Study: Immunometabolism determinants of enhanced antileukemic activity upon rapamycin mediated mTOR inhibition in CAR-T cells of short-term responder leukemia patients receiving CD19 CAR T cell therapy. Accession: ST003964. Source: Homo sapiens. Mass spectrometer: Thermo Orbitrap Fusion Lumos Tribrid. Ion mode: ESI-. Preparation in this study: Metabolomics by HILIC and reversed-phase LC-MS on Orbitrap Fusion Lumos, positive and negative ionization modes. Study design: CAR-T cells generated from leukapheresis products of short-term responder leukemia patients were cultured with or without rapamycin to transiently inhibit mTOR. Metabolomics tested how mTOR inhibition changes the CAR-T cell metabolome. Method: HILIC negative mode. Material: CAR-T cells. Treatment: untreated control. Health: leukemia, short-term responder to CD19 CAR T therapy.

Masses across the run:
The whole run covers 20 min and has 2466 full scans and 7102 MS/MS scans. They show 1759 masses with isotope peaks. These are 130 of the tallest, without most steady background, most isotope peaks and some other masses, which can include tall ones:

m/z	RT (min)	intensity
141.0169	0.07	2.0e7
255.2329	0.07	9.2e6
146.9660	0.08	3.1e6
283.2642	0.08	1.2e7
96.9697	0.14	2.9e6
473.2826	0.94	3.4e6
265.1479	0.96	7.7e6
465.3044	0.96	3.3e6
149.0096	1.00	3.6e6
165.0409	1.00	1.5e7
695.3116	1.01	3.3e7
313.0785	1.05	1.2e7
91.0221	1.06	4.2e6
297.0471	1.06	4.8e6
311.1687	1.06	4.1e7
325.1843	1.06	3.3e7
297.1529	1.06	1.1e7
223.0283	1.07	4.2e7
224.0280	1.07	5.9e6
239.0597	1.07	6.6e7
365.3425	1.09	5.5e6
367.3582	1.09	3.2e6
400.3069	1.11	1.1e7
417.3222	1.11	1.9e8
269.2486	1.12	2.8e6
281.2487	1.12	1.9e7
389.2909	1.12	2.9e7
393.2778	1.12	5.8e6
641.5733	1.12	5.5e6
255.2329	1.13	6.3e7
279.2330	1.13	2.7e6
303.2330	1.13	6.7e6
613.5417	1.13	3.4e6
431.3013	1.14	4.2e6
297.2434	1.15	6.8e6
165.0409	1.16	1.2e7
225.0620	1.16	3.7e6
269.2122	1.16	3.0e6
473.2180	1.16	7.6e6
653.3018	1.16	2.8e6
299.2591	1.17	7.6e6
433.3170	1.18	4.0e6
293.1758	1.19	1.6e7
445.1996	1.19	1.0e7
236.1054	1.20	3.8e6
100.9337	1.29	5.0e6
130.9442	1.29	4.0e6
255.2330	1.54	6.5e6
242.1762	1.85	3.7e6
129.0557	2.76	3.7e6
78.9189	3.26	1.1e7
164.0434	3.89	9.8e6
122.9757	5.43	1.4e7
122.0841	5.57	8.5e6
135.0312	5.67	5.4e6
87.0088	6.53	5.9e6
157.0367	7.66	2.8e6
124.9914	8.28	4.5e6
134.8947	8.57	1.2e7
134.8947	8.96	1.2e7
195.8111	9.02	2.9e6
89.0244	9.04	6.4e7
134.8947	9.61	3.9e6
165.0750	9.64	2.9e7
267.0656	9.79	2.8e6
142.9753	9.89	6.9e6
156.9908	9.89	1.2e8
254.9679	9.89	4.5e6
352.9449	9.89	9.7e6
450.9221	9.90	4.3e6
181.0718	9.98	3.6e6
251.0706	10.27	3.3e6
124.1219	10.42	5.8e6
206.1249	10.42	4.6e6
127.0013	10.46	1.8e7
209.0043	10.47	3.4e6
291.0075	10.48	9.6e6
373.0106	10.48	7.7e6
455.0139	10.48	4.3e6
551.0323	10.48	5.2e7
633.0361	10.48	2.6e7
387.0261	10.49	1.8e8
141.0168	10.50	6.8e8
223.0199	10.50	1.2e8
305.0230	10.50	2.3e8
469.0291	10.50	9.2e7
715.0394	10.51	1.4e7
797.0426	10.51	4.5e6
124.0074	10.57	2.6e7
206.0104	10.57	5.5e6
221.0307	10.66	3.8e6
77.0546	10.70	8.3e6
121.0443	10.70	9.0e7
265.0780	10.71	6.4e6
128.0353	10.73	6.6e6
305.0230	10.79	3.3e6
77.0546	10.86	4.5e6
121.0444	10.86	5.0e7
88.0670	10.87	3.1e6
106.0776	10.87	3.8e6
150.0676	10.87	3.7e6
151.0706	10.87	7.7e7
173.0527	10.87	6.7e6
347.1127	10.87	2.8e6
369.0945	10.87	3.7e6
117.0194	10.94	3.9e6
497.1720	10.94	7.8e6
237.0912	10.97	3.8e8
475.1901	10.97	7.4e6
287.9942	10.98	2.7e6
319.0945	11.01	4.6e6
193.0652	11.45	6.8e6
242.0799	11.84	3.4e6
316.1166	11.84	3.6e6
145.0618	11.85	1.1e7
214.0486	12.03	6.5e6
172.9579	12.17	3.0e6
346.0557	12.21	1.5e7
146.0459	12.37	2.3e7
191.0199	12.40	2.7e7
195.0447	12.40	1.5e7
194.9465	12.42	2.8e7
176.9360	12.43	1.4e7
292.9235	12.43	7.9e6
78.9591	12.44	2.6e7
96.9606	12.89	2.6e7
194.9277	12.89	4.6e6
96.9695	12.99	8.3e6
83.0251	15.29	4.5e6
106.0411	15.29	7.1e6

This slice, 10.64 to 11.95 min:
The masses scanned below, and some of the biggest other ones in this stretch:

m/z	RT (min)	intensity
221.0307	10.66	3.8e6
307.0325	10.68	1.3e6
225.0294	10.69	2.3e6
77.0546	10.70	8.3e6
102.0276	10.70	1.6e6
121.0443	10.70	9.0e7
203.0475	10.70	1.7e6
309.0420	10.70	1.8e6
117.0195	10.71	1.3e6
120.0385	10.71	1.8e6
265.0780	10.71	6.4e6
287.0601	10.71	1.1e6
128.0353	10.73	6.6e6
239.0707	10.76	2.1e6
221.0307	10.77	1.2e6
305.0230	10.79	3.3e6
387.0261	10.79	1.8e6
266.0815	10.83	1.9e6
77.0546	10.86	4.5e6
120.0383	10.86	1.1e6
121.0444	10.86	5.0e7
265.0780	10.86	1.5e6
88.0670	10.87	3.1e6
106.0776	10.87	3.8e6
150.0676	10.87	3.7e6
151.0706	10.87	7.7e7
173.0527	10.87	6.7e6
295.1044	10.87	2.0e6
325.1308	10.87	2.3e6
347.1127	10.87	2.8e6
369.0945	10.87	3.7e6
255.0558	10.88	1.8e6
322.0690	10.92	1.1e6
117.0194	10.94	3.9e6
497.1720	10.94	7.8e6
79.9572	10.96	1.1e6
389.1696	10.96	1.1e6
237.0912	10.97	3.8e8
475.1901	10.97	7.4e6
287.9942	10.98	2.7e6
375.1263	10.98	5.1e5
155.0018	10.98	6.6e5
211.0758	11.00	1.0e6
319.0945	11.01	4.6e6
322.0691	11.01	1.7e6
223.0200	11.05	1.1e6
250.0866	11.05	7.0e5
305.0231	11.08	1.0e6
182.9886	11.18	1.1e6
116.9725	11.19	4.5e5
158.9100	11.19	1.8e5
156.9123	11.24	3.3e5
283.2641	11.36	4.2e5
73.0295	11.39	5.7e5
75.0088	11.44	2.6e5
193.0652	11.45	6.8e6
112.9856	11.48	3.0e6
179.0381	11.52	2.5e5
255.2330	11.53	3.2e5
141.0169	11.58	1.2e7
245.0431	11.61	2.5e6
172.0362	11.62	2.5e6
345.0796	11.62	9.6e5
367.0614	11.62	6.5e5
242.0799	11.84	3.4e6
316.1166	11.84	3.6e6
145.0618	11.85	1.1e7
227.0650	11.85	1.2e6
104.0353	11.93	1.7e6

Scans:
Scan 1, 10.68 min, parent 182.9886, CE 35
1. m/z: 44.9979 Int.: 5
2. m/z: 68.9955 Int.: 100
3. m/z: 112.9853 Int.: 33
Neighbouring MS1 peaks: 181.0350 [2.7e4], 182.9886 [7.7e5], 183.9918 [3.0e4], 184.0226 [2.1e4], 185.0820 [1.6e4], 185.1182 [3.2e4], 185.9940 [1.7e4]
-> Composition C3HF6O2-; not identified further. Confidence 0.95. Likely class: Organooxygen compounds.
Assigned peaks: 44.9979 = CHO2- (loss of C2F6); 68.9955 = CF3- (loss of C2HF3O2); 112.9853 = C2F3O2- (loss of CHF3)

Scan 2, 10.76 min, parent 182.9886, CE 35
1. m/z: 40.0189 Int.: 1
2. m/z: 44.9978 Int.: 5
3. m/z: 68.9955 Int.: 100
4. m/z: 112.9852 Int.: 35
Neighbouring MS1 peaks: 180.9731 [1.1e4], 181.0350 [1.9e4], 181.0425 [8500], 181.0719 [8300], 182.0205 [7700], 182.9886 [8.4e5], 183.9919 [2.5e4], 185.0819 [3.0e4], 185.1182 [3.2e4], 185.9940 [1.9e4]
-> Composition C3HF6O2-; not identified further. Confidence 0.99.
Assigned peaks: 44.9978 = CHO2- (loss of C2F6); 68.9955 = CF3- (loss of C2HF3O2); 112.9852 = C2F3O2- (loss of CHF3)

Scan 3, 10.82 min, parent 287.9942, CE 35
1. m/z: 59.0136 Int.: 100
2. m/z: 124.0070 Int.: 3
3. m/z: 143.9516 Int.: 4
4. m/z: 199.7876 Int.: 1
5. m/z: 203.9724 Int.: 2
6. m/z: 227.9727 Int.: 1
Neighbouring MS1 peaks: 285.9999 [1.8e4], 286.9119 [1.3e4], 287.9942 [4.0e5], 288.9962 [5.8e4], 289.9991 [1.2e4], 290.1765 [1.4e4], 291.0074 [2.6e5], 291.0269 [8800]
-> By mass alone: 59.0136 C2H3O2-. Candidate ion formulas, none certain: C8H8N3O5P2- 0.32.

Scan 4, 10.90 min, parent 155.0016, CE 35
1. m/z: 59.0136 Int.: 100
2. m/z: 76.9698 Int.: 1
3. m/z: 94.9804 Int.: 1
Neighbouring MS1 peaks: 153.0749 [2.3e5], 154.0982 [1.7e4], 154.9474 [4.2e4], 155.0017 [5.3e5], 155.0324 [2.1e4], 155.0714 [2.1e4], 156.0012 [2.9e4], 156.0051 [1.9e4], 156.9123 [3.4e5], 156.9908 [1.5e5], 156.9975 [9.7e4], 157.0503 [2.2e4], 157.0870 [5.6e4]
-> Ion formula probably C3H7O5S-. The call may need more than this one scan. Confidence 0.80.
Possible structures for C3H8O5S [M-H]- (probability): LLQ, O=S(=O)(O)CC(O)CO 45%; 2,2-dihydroxypropane-1-sulfonic acid, CC(O)(O)CS(=O)(=O)O 3%; other 52%
Assigned peaks: 59.0136 = C2H3O2- (loss of CH4O3S)

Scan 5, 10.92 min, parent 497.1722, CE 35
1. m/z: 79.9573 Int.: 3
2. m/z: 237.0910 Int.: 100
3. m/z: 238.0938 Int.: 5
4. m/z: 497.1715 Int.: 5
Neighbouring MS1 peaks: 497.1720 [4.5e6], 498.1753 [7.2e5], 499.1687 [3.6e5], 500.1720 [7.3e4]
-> Ion formula probably C16H34N4NaO8S2-. Another ion of the same compound would help confirm this. Confidence 0.82.

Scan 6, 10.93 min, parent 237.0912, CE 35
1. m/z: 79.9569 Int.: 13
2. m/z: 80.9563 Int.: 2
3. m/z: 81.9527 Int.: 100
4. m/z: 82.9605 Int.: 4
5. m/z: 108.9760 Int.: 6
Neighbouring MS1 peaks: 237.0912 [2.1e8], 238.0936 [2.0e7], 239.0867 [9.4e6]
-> Reads as inorganic or metal-containing ion. Confidence 0.80.

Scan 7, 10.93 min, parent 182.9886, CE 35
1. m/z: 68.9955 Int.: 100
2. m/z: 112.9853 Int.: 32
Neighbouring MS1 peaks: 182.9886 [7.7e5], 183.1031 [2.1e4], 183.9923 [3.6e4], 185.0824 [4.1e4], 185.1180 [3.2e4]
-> Composition C3HF6O2-; not identified further. A better scan would help confirm this. Confidence 0.97.
Assigned peaks: 68.9955 = CF3- (loss of C2HF3O2); 112.9853 = C2F3O2- (loss of CHF3)

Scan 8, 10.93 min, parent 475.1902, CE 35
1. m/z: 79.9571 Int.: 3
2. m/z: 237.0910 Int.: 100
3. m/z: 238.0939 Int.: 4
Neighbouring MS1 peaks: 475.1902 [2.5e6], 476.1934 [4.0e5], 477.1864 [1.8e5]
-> Ion formula probably C16H35N4O8S2-. Confidence 0.84.

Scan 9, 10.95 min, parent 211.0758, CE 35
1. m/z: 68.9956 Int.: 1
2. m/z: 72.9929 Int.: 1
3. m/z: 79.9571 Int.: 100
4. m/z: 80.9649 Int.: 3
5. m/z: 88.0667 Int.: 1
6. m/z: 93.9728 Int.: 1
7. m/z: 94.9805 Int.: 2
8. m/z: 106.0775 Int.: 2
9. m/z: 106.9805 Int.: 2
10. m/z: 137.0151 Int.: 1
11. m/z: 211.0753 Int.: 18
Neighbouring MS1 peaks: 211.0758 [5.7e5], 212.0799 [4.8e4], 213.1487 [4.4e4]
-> Tentatively 2-[2-(2-hydroxyethylamino)ethylamino]ethanesulfonic acid, O=S(=O)(O)CCNCCNCCO (C6H16N2O4S, [M-H]-). Confidence 0.52. Likely class: Organic sulfonic acids and derivatives.
Possible structures for C6H16N2O4S [M-H]- (probability): 2-[2-(2-hydroxyethylamino)ethylamino]ethanesulfonic acid, O=S(=O)(O)CCNCCNCCO 52%; other 48%

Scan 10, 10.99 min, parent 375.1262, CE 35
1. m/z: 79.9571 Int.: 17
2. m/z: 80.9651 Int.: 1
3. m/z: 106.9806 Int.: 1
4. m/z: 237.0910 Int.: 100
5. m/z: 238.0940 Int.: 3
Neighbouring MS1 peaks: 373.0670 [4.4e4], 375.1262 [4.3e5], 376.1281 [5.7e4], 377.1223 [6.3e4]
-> Candidate ion formulas, none certain: C20H23O5S- 0.10.

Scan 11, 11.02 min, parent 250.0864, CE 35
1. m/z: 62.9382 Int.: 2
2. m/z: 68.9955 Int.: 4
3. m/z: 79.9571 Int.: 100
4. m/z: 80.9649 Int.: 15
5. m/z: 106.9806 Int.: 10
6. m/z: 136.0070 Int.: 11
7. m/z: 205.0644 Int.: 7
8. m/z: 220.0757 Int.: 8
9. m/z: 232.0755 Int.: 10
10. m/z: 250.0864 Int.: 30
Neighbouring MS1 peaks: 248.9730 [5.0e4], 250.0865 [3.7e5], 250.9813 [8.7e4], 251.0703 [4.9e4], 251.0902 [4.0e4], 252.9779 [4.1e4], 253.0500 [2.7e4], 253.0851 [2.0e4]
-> C8H16N3O4S-; most likely C8H17N3O4S as [M-H]-. No structure assigned. Confidence 0.89.
Possible structures for C8H17N3O4S [M-H]- (probability): NC(=O)CN1CCN(CCS(=O)(=O)O)CC1 (in silico) 14%; CN1C=CN(CCCC(NO)S(=O)(=O)O)C1 3%; other 83%
Assigned peaks: 80.9649 = HO3S- (loss of C8H15N3O); 106.9806 = C2H3O3S- (loss of C6H13N3O); 136.0070 = C3H6NO3S- (loss of C5H10N2O); 205.0644 = C7H13N2O3S- (loss of CH3NO); 220.0757 = C7H14N3O3S- (loss of CH2O); 232.0755 = C8H14N3O3S- (loss of H2O); 250.0864 = C8H16N3O4S- (precursor)

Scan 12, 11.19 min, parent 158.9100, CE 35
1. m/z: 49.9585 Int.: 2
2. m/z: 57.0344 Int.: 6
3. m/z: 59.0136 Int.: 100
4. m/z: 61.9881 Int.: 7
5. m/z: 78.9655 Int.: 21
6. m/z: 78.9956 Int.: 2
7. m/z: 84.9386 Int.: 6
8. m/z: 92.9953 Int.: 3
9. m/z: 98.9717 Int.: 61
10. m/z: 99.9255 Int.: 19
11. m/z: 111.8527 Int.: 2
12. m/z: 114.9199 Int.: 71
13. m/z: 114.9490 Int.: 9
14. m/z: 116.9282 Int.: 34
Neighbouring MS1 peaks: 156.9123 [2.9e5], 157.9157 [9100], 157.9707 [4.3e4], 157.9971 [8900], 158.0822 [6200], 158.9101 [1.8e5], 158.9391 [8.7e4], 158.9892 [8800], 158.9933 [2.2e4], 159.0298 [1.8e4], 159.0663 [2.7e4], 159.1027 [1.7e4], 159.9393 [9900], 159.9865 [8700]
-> Reads as inorganic or metal-containing ion. Confidence 0.80.

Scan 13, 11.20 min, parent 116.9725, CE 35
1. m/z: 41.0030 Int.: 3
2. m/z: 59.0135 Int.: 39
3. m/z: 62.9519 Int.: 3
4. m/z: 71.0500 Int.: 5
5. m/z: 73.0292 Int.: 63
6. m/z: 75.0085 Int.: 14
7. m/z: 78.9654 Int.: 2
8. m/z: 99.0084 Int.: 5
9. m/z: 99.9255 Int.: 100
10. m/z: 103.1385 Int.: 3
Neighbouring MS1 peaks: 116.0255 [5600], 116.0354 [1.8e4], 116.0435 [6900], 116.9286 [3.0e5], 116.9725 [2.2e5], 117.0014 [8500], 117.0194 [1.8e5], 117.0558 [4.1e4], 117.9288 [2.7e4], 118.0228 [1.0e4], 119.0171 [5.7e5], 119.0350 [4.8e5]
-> Not annotated. The spectrum may be mixed.

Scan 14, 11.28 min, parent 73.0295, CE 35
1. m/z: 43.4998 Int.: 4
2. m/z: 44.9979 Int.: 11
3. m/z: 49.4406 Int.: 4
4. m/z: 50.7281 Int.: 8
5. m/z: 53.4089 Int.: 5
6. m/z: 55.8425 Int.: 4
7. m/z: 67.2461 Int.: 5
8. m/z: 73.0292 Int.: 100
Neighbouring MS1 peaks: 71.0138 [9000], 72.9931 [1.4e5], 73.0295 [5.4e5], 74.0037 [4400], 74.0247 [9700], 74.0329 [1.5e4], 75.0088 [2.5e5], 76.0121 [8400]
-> Composition C3H5O2-; not identified further. A better scan would help confirm this.

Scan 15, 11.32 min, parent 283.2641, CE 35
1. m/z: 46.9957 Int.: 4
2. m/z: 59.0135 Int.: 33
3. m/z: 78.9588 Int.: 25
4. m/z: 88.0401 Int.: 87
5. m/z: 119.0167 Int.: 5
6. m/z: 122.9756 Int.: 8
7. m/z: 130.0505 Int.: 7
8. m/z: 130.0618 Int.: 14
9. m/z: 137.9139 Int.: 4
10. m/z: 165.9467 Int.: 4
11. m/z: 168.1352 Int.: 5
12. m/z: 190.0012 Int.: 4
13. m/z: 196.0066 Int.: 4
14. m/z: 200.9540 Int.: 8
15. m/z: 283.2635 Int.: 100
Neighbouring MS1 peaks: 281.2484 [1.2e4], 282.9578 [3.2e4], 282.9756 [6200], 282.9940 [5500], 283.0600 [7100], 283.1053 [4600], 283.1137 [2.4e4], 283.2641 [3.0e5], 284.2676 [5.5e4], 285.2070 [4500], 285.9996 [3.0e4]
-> Composition C18H35O2-; not identified further.

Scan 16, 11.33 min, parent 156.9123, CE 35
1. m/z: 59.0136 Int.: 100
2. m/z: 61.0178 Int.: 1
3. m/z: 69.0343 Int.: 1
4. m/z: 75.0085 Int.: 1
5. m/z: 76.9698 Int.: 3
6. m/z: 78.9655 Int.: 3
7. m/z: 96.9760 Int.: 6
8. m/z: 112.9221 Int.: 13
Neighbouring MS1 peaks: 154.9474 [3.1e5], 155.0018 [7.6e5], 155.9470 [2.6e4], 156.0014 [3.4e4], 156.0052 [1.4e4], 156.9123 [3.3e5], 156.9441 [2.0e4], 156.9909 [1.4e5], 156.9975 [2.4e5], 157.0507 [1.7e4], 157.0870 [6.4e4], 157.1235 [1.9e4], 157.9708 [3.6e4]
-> Unassigned. The spectrum may be mixed.

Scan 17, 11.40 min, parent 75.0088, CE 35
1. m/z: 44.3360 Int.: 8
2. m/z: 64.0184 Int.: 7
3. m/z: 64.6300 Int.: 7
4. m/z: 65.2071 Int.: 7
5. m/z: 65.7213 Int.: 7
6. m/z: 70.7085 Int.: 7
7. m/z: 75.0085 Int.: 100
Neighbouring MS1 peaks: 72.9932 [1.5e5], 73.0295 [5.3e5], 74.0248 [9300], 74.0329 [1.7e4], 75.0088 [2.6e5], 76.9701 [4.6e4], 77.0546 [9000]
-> Composition C2H3O3-; not identified further. A better scan would help confirm this.

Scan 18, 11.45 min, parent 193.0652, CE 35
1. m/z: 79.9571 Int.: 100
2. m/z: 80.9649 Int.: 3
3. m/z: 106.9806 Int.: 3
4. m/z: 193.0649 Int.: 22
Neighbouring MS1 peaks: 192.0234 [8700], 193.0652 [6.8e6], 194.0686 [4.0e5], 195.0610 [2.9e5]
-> Likely 2-piperazin-1-ylethanesulfonic acid, O=S(=O)(O)CCN1CCNCC1 (C6H14N2O3S, [M-H]-). Confidence 0.73.
Possible structures for C6H14N2O3S [M-H]- (probability): 2-piperazin-1-ylethanesulfonic acid, O=S(=O)(O)CCN1CCNCC1 73%; other 27%

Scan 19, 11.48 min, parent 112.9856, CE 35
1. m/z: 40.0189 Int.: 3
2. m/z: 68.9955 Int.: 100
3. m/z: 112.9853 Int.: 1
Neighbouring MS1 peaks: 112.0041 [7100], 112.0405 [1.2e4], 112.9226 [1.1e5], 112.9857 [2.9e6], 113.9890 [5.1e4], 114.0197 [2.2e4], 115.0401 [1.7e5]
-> Tentatively Trifluoroacetic acid, O=C(O)C(F)(F)F (C2HF3O2, [M-H]-). Confidence 0.65. Likely class: Carboxylic acids and derivatives.
Possible structures for C2HF3O2 [M-H]- (probability): Trifluoroacetic acid, O=C(O)C(F)(F)F 65%; 2,2-difluoro-2-hydroxyacetyl fluoride, O=C(F)C(O)(F)F 10%; 3,3,4-trifluorodioxetane, FC1OOC1(F)F 4%; other 21%
Assigned peaks: 68.9955 = CF3- (loss of CO2); 112.9853 = C2F3O2- (precursor)

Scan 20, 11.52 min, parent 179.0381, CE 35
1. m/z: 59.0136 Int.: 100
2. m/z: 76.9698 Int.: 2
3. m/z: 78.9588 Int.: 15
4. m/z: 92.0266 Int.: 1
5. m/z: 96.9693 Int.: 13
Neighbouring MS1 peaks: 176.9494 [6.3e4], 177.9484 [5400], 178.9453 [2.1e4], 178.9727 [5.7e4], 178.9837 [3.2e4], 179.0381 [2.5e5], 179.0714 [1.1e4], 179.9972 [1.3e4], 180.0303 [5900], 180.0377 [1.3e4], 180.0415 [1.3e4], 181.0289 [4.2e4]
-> Ion formula probably C6H11O4S-. Confidence 0.54.
Assigned peaks: 59.0136 = C2H3O2- (loss of C4H8O2S)

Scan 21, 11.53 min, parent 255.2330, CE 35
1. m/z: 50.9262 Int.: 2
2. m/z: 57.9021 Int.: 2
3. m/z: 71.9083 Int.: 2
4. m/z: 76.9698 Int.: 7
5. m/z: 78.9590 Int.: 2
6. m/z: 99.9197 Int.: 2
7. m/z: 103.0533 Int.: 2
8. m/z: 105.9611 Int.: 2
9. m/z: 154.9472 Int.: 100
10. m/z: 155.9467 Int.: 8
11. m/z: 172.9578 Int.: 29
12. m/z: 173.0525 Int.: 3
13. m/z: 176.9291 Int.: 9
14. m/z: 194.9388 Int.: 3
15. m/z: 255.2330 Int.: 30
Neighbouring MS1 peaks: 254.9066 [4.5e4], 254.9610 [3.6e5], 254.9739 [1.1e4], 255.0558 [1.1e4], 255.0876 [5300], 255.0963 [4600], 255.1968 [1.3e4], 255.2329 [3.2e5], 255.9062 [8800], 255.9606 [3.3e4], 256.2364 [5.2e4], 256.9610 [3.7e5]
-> Composition C16H31O2-; not identified further. Much of the strong signal is not assigned to this ion. The spectrum may be mixed.

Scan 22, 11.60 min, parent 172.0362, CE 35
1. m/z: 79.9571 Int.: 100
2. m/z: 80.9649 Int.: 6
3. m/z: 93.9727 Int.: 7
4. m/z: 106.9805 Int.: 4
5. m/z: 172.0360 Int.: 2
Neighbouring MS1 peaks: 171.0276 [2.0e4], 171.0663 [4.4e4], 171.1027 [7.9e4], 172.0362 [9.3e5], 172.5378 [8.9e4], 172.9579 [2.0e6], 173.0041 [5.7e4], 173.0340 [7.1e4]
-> Reads as multiply charged ion. Another ion of the same compound would help confirm this. Confidence 0.90.

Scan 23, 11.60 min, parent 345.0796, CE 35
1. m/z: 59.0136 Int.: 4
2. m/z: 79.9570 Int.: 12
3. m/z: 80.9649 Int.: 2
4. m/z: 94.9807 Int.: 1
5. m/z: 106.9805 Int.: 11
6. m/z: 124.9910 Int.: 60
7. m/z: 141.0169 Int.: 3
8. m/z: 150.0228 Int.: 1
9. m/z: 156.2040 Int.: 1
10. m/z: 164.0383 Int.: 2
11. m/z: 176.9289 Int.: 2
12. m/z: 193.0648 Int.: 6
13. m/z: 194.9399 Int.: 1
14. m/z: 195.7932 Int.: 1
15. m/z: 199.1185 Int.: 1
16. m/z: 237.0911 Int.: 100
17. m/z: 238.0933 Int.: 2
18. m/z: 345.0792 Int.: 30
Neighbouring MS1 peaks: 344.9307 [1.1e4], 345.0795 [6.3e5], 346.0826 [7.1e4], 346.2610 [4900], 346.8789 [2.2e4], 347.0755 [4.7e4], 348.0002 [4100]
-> Tentatively O=S(=O)(O)CCOS(=O)(=O)CCN1CCN(CCO)CC1 or a related isomer (C10H22N2O7S2, [M-H]-). Confidence 0.51.
Possible structures for C10H22N2O7S2 [M-H]- (probability): O=S(=O)(O)CCOS(=O)(=O)CCN1CCN(CCO)CC1 40%; other 60%
Assigned peaks: 106.9805 = C2H3O3S-; 124.9910 = C2H5O4S-; 193.0648 = C6H13N2O3S- (loss of C4H8O4S); 237.0911 = C8H17N2O4S- (loss of C2H4O3S); 345.0792 = C10H21N2O7S2- (precursor)

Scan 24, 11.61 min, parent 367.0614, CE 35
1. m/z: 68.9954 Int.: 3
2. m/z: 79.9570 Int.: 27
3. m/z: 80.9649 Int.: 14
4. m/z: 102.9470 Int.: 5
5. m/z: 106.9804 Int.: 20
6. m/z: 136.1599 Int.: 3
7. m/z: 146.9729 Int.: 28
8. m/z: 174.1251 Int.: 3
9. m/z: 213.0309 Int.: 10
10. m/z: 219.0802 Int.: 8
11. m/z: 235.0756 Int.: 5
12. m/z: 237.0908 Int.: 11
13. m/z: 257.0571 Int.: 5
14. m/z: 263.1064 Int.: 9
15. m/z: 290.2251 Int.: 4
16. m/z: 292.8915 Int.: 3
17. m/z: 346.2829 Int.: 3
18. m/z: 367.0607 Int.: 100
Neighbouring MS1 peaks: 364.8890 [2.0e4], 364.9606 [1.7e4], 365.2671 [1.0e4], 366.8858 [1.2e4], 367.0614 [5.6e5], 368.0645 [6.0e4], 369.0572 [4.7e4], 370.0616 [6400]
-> Elutes with scan 23, and together they fit one molecule, C10H22N2O7S2, as [M-H]- there and [M+Na-2H]- here. The ion is then C10H20N2NaO7S2-.
Assigned peaks: 68.9954 = CH2NaO2-; 80.9649 = HO3S-; 102.9470 = NaO3S-; 106.9804 = C2H3O3S-; 146.9729 = C2H4NaO4S-; 174.1251 = C10H17NNa- (loss of H3NO7S2); 213.0309 = C6H10N2NaO3S- (loss of C4H10O4S); 219.0802 = C8H15N2O3S- (loss of C2H5NaO4S); 235.0756 = C8H15N2O4S- (loss of C2H5NaO3S); 237.0908 = C8H17N2O4S- (loss of C2H3NaO3S); 257.0571 = C8H14N2NaO4S- (loss of C2H6O3S); 263.1064 = C10H19N2O4S- (loss of HNaO3S); 367.0607 = C10H20N2NaO7S2- (precursor)

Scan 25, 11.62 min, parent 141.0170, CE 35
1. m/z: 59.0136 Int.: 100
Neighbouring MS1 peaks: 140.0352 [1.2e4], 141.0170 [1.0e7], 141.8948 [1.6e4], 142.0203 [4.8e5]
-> Composition C4H6NaO4-; not identified further. Another ion of the same compound would help confirm this. Confidence 0.98.
Assigned peaks: 59.0136 = C2H3O2- (loss of C2H3NaO2)

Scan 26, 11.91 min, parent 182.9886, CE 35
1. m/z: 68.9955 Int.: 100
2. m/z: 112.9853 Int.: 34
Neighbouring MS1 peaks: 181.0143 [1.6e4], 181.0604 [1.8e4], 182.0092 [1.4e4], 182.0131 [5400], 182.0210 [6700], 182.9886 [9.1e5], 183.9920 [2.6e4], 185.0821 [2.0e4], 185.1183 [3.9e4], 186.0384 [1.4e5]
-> Composition C3HF6O2-; not identified further. A better scan would help confirm this. Confidence 0.96.
Assigned peaks: 68.9955 = CF3- (loss of C2HF3O2); 112.9853 = C2F3O2- (loss of CHF3)

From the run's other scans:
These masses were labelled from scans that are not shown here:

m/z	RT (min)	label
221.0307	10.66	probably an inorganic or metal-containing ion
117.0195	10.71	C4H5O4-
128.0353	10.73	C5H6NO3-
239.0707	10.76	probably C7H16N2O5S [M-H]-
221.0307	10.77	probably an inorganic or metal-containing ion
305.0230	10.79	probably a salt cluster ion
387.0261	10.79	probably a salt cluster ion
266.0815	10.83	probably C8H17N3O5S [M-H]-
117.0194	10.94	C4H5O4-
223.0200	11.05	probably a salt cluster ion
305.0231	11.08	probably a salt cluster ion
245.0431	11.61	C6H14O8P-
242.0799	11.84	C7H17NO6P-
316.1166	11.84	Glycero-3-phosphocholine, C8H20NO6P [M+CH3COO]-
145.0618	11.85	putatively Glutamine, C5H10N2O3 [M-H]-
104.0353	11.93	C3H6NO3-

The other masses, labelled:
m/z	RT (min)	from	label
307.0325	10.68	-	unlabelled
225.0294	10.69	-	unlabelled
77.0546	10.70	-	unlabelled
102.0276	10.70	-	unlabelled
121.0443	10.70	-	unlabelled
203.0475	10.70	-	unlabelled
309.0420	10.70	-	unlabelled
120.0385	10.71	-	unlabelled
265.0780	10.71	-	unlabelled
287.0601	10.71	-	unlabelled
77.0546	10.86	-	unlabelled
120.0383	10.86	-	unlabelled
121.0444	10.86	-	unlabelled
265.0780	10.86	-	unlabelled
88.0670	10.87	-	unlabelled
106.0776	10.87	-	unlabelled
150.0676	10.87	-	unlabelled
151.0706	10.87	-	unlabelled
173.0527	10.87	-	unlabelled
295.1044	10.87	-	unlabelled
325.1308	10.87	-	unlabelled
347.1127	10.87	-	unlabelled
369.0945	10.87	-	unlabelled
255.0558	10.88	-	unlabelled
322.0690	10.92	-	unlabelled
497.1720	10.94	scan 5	tentatively C16H34N4NaO8S2-
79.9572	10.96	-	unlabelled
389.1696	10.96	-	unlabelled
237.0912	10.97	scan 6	probably an inorganic or metal-containing ion
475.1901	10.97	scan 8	tentatively C16H35N4O8S2-
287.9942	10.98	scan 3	unlabelled
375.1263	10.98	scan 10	unlabelled
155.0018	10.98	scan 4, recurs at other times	tentatively C3H7O5S- (perhaps background, or a peak's tail)
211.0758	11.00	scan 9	tentatively 2-[2-(2-hydroxyethylamino)ethylamino]ethanesulfonic acid, C6H16N2O4S [M-H]-, usually a lab contaminant
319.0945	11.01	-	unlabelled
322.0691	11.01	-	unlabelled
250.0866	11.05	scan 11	probably C8H17N3O4S [M-H]-
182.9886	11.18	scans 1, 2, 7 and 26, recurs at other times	C3HF6O2- (perhaps background, or a peak's tail)
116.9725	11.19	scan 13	unlabelled
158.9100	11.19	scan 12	probably an inorganic or metal-containing ion
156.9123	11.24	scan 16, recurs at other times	unlabelled (perhaps background, or a peak's tail)
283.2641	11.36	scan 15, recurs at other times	probably C18H35O2- (perhaps background, or a peak's tail)
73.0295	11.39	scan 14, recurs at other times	probably C3H5O2- (perhaps background, or a peak's tail)
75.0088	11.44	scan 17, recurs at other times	probably C2H3O3- (perhaps background, or a peak's tail)
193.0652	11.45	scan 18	likely 2-piperazin-1-ylethanesulfonic acid, C6H14N2O3S [M-H]-, usually a lab contaminant
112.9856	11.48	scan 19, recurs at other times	tentatively Trifluoroacetic acid, C2HF3O2 [M-H]-, usually a lab contaminant (perhaps background, or a peak's tail)
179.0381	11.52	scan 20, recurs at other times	tentatively C6H11O4S- (perhaps background, or a peak's tail)
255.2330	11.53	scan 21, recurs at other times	probably C16H31O2- (the spectrum may be mixed) (perhaps background, or a peak's tail)
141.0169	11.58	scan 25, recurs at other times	probably C4H6NaO4- (perhaps background, or a peak's tail)
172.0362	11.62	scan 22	probably a multiply charged ion
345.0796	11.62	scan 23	tentatively O=S(=O)(O)CCOS(=O)(=O)CCN1CCN(CCO)CC1 or an isomer, C10H22N2O7S2 [M-H]-, usually a lab contaminant
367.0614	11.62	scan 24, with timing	probably [M+Na-2H]- of the molecule that gives 345.0796 (tentatively O=S(=O)(O)CCOS(=O)(=O)CCN1CCN(CCO)CC1 or an isomer), usually a lab contaminant
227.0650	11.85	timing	probably [M-H+CH3COONa]- of the molecule that gives 145.0618 (putatively Glutamine)

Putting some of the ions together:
- At 11.62 min, 2 masses probably come from one molecule, tentatively O=S(=O)(O)CCOS(=O)(=O)CCN1CCN(CCO)CC1 or an isomer (C10H22N2O7S2), usually a lab contaminant: 345.0796 [M-H]- and 367.0614 [M+Na-2H]-.
- At 11.85 min, 2 masses probably come from one molecule, putatively Glutamine (C5H10N2O3): 145.0618 [M-H]- and 227.0650 [M-H+CH3COONa]-.